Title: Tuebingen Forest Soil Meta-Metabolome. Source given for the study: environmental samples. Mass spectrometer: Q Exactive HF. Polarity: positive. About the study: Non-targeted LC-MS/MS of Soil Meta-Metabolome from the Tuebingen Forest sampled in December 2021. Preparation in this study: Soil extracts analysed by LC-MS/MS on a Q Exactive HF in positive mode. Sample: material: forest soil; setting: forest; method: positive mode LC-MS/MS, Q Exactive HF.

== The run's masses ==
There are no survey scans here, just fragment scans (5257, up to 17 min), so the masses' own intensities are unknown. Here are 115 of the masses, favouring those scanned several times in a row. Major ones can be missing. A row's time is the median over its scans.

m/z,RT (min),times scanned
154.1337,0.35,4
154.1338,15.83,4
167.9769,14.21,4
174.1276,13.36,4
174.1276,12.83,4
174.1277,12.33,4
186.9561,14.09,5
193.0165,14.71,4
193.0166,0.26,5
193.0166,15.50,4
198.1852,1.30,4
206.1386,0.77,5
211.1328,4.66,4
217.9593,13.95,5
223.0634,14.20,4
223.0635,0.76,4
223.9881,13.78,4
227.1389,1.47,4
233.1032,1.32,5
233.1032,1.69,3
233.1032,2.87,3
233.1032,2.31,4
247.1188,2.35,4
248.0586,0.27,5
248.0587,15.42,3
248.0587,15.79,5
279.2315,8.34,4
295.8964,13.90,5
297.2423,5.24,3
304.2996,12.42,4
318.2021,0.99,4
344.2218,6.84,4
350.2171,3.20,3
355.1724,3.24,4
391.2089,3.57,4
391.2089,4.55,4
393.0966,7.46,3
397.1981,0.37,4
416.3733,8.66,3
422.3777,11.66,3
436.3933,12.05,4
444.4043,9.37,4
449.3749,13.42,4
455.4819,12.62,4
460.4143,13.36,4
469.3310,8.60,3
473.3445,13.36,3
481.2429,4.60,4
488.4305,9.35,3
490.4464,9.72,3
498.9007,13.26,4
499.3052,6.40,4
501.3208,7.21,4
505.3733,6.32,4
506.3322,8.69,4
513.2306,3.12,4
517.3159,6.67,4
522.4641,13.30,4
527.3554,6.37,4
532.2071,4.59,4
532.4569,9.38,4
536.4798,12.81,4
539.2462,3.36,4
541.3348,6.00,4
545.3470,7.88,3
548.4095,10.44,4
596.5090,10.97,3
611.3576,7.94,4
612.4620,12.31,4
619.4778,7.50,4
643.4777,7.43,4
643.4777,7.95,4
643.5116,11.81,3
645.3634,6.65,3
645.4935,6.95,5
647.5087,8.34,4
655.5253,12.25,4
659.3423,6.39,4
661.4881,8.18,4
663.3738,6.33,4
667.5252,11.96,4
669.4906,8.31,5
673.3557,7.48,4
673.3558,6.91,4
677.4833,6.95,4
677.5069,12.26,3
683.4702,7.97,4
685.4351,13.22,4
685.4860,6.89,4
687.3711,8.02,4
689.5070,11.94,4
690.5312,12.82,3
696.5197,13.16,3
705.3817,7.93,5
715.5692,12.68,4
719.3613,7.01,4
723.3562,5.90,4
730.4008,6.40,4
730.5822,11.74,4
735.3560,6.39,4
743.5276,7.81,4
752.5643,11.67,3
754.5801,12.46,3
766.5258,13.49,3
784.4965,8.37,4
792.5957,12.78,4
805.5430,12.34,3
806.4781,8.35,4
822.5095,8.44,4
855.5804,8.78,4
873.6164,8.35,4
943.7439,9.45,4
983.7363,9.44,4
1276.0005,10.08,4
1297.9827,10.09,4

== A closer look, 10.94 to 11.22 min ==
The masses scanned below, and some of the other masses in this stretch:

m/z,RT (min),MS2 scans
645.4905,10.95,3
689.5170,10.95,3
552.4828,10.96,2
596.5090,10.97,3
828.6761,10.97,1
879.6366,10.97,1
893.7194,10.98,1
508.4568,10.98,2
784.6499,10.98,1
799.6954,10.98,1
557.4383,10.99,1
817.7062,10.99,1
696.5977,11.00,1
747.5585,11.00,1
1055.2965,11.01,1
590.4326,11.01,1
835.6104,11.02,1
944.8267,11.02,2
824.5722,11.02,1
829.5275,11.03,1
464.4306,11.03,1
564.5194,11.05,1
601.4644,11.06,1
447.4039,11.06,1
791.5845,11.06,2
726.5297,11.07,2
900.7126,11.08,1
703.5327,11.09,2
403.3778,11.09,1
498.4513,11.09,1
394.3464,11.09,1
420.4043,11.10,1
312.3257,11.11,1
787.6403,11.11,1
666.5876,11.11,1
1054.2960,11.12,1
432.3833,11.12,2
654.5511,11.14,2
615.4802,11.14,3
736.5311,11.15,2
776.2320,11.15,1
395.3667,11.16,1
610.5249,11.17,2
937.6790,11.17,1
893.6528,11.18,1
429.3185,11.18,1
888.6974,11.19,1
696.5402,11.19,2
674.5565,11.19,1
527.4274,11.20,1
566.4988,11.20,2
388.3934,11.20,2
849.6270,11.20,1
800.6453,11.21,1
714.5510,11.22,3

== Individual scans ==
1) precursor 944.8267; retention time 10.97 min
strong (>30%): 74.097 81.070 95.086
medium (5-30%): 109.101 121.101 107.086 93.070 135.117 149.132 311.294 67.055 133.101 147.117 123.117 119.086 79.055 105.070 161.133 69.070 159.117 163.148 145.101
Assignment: Low-mass fragments fit 163.148 C12H19+, 161.133 C12H17+, 149.132 C11H17+, 119.086 C9H11+, 109.101 C8H13+, 107.086 C8H11+, 105.070 C8H9+, 95.086 C7H11+, 93.070 C7H9+.

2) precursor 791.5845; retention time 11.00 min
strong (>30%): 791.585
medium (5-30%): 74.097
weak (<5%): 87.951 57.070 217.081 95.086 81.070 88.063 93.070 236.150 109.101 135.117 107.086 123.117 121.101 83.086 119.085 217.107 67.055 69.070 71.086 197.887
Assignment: Tentative composition C41H84NaO12+. This ion alone may not settle the call.

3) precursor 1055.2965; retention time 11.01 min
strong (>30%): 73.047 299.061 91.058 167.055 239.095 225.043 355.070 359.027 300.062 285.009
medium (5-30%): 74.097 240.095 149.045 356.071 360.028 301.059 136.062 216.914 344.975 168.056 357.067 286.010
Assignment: Reads as siloxane background ion. Confidence 0.95.

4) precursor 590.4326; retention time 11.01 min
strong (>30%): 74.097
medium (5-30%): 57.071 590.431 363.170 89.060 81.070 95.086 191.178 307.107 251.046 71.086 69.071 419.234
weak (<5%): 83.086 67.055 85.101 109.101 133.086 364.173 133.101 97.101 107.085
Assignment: Low-mass fragments fit 95.086 C7H11+, 89.060 C4H9O2+, 81.070 C6H9+, 71.086 C5H11+.

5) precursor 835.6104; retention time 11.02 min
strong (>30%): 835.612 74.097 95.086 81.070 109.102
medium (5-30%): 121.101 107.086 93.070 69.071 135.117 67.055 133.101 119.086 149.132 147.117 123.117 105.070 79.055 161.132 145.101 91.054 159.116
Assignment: Low-mass fragments fit 161.132 C12H17+, 149.132 C11H17+, 119.086 C9H11+, 109.102 C8H13+, 107.086 C8H11+, 105.070 C8H9+, 95.086 C7H11+, 93.070 C7H9+, 91.054 C7H7+, 81.070 C6H9+, 79.055 C6H7+.

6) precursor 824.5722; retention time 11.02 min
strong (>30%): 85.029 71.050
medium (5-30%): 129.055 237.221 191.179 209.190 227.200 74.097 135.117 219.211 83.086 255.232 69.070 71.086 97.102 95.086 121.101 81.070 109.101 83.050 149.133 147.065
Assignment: Low-mass fragments fit 149.133 C11H17+, 147.065 C6H11O4+, 129.055 C6H9O3+, 109.101 C8H13+, 97.102 C7H13+, 95.086 C7H11+, 85.029 C4H5O2+, 83.086 C6H11+, 83.050 C5H7O+, 81.070 C6H9+.

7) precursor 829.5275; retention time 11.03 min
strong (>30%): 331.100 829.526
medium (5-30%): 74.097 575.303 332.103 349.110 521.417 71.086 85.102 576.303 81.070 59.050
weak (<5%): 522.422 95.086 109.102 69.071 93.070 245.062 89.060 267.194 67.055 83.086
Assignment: Low-mass fragments fit 85.102 C6H13+, 81.070 C6H9+.

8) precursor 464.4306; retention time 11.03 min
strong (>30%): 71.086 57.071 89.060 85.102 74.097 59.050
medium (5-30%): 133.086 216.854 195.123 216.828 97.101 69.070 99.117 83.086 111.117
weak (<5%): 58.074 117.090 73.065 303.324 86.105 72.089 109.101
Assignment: Ion formula C26H58NO5+; adduct and structure open. Confidence 0.99. Likely class: Organooxygen compounds.
Peaks:
  57.071 = C4H9+
  59.050 = C3H7O+
  69.070 = C5H9+
  71.086 = C5H11+
  73.065 = C4H9O+
  83.086 = C6H11+
  85.102 = C6H13+
  97.101 = C7H13+
  99.117 = C7H15+
  111.117 = C8H15+
  117.090 = C6H13O2+
  195.123 = C8H19O5+

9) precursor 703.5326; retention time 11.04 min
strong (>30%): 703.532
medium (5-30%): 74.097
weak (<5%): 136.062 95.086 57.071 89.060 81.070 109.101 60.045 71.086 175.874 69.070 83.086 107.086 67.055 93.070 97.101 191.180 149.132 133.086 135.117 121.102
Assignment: Tentative composition C37H76NaO10+. This ion alone may not settle the call.

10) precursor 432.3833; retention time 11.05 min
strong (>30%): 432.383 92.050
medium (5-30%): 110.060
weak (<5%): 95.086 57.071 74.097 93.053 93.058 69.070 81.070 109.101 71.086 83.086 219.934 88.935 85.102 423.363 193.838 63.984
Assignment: Tentatively the lipid FA 22:0 ester of 3-pyridinemethanol (C28H49NO2, [M+H]+). Confidence 0.50.
Peaks:
  57.071 = C4H9+
  69.070 = C5H9+
  71.086 = C5H11+
  74.097 = C4H12N+
  81.070 = C6H9+
  83.086 = C6H11+
  92.050 = C6H6N+
  95.086 = C7H11+
  109.101 = C8H13+
  110.060 = C6H8NO+
  432.383 = C28H50NO2+ precursor

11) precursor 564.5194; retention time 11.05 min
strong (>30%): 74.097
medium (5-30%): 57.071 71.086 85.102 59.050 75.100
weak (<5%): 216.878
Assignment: Low-mass fragments fit 85.102 C6H13+, 74.097 C4H12N+.

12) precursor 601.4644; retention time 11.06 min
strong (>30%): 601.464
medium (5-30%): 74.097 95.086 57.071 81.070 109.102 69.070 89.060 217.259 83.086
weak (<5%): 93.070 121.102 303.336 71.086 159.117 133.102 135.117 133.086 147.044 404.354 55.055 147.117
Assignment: Tentative composition C32H66NaO8+. This ion alone may not settle the call. Confidence 0.70.
Peaks:
  55.055 = C4H7+
  57.071 = C4H9+
  69.070 = C5H9+
  71.086 = C5H11+
  81.070 = C6H9+
  83.086 = C6H11+
  93.070 = C7H9+
  95.086 = C7H11+
  109.102 = C8H13+
  147.044 = C9H7O2+
  601.464 = C32H66NaO8+ precursor

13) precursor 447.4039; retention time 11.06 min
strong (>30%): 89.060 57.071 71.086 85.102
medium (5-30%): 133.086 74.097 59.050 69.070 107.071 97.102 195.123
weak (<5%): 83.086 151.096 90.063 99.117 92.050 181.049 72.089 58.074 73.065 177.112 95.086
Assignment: Ion C26H55O5+, likely [M+H]+ of C26H54O5; structure open. Confidence 0.93.
Peaks:
  57.071 = C4H9+
  59.050 = C3H7O+
  69.070 = C5H9+
  71.086 = C5H11+
  83.086 = C6H11+
  85.102 = C6H13+
  97.102 = C7H13+
  99.117 = C7H15+
  107.071 = C4H11O3+
  151.096 = C6H15O4+
  195.123 = C8H19O5+
Chance of each structure for C26H54O5 [M+H]+:
  0.16 CCCCCCCCCCCCCCOCC(C)OCC(C)OCC(C)OCC(C)O (in silico)
  0.05 2-[2-[2-(2-octadecoxyethoxy)ethoxy]ethoxy]ethanol, CCCCCCCCCCCCCCCCCCOCCOCCOCCOCCO
  0.79 something else

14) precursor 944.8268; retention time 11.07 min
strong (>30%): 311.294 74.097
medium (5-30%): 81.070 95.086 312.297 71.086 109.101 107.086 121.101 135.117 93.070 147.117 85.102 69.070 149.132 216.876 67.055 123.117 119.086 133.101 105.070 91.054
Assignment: Low-mass fragments fit 149.132 C11H17+, 119.086 C9H11+, 109.101 C8H13+, 107.086 C8H11+, 105.070 C8H9+, 95.086 C7H11+, 93.070 C7H9+, 91.054 C7H7+, 85.102 C6H13+, 81.070 C6H9+, 74.097 C4H12N+.

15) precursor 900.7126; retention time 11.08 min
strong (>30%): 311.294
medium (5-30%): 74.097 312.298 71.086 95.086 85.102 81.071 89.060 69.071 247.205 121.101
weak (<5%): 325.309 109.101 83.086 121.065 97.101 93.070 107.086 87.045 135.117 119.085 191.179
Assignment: Low-mass fragments fit 95.086 C7H11+.

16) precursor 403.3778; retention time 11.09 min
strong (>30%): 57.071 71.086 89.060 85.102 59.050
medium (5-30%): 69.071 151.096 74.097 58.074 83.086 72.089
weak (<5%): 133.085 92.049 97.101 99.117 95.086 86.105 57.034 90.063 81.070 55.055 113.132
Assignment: Tentatively 2-[2-(2-octadecoxyethoxy)ethoxy]ethanol, CCCCCCCCCCCCCCCCCCOCCOCCOCCO or a related isomer (C24H50O4, [M+H]+). Confidence 0.66. Likely class: Organooxygen compounds.
Peaks:
  57.071 = C4H9+
  59.050 = C3H7O+
  69.071 = C5H9+
  71.086 = C5H11+
  83.086 = C6H11+
  85.102 = C6H13+
  97.101 = C7H13+
  99.117 = C7H15+
  151.096 = C6H15O4+

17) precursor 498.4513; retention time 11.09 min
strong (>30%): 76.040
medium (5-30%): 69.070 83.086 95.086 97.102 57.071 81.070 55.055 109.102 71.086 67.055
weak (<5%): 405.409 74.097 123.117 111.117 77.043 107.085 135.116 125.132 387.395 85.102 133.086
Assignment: Tentative composition C30H60NO4+. Confidence 0.86.
Peaks:
  55.055 = C4H7+
  57.071 = C4H9+
  67.055 = C5H7+
  69.070 = C5H9+
  71.086 = C5H11+
  74.097 = C4H12N+
  76.040 = C2H6NO2+
  81.070 = C6H9+
  83.086 = C6H11+
  95.086 = C7H11+
  97.102 = C7H13+
  109.102 = C8H13+
  405.409 = C28H53O+ loss of C2H7NO3

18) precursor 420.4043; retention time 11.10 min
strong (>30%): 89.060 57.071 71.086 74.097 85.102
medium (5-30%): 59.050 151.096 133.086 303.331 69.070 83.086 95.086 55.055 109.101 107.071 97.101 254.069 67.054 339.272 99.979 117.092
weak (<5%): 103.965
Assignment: Elutes with scan 16, and together they fit one molecule, C24H50O4, as [M+H]+ there and [M+NH4]+ here. So this ion is probably C24H54NO4+.
Peaks:
  55.055 = C4H7+
  57.071 = C4H9+
  59.050 = C3H7O+
  67.054 = C5H7+
  69.070 = C5H9+
  71.086 = C5H11+
  83.086 = C6H11+
  85.102 = C6H13+
  95.086 = C7H11+
  97.101 = C7H13+
  107.071 = C4H11O3+
  109.101 = C8H13+
  117.092 = C6H13O2+
  151.096 = C6H15O4+

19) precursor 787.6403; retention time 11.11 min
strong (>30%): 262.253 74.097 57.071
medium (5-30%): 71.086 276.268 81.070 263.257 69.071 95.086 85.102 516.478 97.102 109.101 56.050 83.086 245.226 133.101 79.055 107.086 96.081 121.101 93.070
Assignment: Ion C44H87N2O9+, likely [M+NH4]+ of C44H83NO9; structure open. Confidence 0.75.
Peaks:
  56.050 = C3H6N+
  57.071 = C4H9+
  69.071 = C5H9+
  71.086 = C5H11+
  74.097 = C4H12N+
  79.055 = C6H7+
  81.070 = C6H9+
  83.086 = C6H11+
  85.102 = C6H13+
  93.070 = C7H9+
  95.086 = C7H11+
  96.081 = C6H10N+
  97.102 = C7H13+
  107.086 = C8H11+
  109.101 = C8H13+
  245.226 = C18H29+
  262.253 = C18H32N+
  276.268 = C19H34N+

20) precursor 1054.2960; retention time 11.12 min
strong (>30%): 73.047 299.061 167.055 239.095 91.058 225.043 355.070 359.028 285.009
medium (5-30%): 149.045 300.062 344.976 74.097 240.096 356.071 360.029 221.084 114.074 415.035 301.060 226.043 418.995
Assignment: Reads as siloxane background ion. Confidence 0.95.

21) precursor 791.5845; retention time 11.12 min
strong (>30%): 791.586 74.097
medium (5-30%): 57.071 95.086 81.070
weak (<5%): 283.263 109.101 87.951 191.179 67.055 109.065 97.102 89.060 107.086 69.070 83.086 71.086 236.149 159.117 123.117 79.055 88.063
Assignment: Tentative composition C41H84NaO12+. This ion alone may not settle the call.

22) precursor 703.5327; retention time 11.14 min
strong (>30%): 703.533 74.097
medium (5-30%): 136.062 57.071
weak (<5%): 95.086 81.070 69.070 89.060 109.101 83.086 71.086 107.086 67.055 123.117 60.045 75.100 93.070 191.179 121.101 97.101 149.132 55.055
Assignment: Ion formula C37H76NaO10+; adduct and structure open. This ion alone may not settle the call.

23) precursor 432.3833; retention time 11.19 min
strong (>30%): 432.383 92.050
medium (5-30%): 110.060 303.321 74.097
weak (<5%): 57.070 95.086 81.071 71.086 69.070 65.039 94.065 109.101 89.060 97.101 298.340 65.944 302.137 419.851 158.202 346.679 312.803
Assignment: Tentatively the lipid FA 22:0 ester of 3-pyridinemethanol (C28H49NO2, [M+H]+). Confidence 0.50.
Peaks:
  57.070 = C4H9+
  65.039 = C5H5+
  69.070 = C5H9+
  71.086 = C5H11+
  74.097 = C4H12N+
  81.071 = C6H9+
  92.050 = C6H6N+
  94.065 = C6H8N+
  95.086 = C7H11+
  97.101 = C7H13+
  109.101 = C8H13+
  110.060 = C6H8NO+
  432.383 = C28H50NO2+ precursor

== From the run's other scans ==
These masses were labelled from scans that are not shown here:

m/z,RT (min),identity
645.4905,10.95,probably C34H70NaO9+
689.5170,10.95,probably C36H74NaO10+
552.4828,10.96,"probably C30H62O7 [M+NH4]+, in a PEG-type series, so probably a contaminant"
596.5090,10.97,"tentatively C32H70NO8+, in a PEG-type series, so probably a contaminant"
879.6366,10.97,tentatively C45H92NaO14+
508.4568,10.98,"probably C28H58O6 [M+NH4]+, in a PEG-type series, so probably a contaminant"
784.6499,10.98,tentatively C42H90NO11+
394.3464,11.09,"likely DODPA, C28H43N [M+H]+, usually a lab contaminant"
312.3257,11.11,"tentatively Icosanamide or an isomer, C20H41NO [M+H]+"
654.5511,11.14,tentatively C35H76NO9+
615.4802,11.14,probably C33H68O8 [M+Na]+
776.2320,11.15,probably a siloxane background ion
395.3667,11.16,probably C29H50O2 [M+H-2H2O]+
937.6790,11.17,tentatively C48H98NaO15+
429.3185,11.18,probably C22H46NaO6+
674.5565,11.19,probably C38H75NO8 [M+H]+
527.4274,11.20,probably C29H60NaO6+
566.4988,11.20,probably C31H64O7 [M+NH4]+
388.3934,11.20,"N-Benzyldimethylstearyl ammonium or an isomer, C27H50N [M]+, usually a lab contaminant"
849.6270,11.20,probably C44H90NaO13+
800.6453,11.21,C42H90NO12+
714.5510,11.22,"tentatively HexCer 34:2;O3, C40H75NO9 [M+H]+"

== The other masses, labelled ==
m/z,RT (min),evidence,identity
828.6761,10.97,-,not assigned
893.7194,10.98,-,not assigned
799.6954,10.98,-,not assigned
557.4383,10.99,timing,"probably [M+Na]+ of the molecule that gives 552.4828 (C30H62O7), in a PEG-type series, so probably a contaminant"
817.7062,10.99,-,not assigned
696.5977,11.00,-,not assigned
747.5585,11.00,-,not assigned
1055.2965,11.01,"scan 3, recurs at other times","probably a siloxane background ion (perhaps background, or a peak's tail)"
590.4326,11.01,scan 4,not assigned
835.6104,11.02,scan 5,not assigned
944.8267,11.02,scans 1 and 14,not assigned
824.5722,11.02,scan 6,not assigned
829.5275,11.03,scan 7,not assigned
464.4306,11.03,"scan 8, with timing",probably [M+NH4]+ of the molecule that gives 447.4039 (C26H54O5)
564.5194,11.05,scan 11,not assigned
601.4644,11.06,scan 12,tentatively C32H66NaO8+
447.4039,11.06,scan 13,probably C26H54O5 [M+H]+
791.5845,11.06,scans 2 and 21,tentatively C41H84NaO12+
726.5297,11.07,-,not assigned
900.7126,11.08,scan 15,not assigned
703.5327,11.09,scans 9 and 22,tentatively C37H76NaO10+
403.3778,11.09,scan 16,"tentatively 2-[2-(2-octadecoxyethoxy)ethoxy]ethanol or an isomer, C24H50O4 [M+H]+, usually a lab contaminant"
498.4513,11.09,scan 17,tentatively C30H60NO4+
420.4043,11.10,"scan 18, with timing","probably [M+NH4]+ of the molecule that gives 403.3778 (tentatively 2-[2-(2-octadecoxyethoxy)ethoxy]ethanol or an isomer), usually a lab contaminant"
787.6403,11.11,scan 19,probably C44H83NO9 [M+NH4]+
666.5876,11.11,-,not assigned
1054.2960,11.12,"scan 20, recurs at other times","probably a siloxane background ion (perhaps background, or a peak's tail)"
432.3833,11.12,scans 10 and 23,"tentatively FA 22:0 ester of 3-pyridinemethanol, C28H49NO2 [M+H]+"
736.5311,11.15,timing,probably [M+Na]+ of the molecule that gives 714.5510 (tentatively HexCer 34:2;O3)
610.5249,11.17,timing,probably [M+NH4]+ of the molecule that gives 615.4802 (C33H68O8)
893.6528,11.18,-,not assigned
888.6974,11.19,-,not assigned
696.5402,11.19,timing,probably [M+H-H2O]+ of the molecule that gives 714.5510 (tentatively HexCer 34:2;O3)

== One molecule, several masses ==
- At 10.96 min, 2 masses probably come from one molecule, C30H62O7, in a PEG-type series, so probably a contaminant: 552.4828 [M+NH4]+ and 557.4383 [M+Na]+.
- At 11.06 min, 2 masses probably come from one molecule, C26H54O5: 447.4039 [M+H]+ and 464.4306 [M+NH4]+.
- At 11.09 min, 2 masses probably come from one molecule, tentatively 2-[2-(2-octadecoxyethoxy)ethoxy]ethanol or an isomer (C24H50O4), usually a lab contaminant: 403.3778 [M+H]+ and 420.4043 [M+NH4]+.
- At 11.14 min, 2 masses probably come from one molecule, C33H68O8: 615.4802 [M+Na]+ and 610.5249 [M+NH4]+.
- At 11.22 min, 3 masses probably come from one molecule, tentatively HexCer 34:2;O3 (C40H75NO9): 714.5510 [M+H]+, 736.5311 [M+Na]+ and 696.5402 [M+H-H2O]+.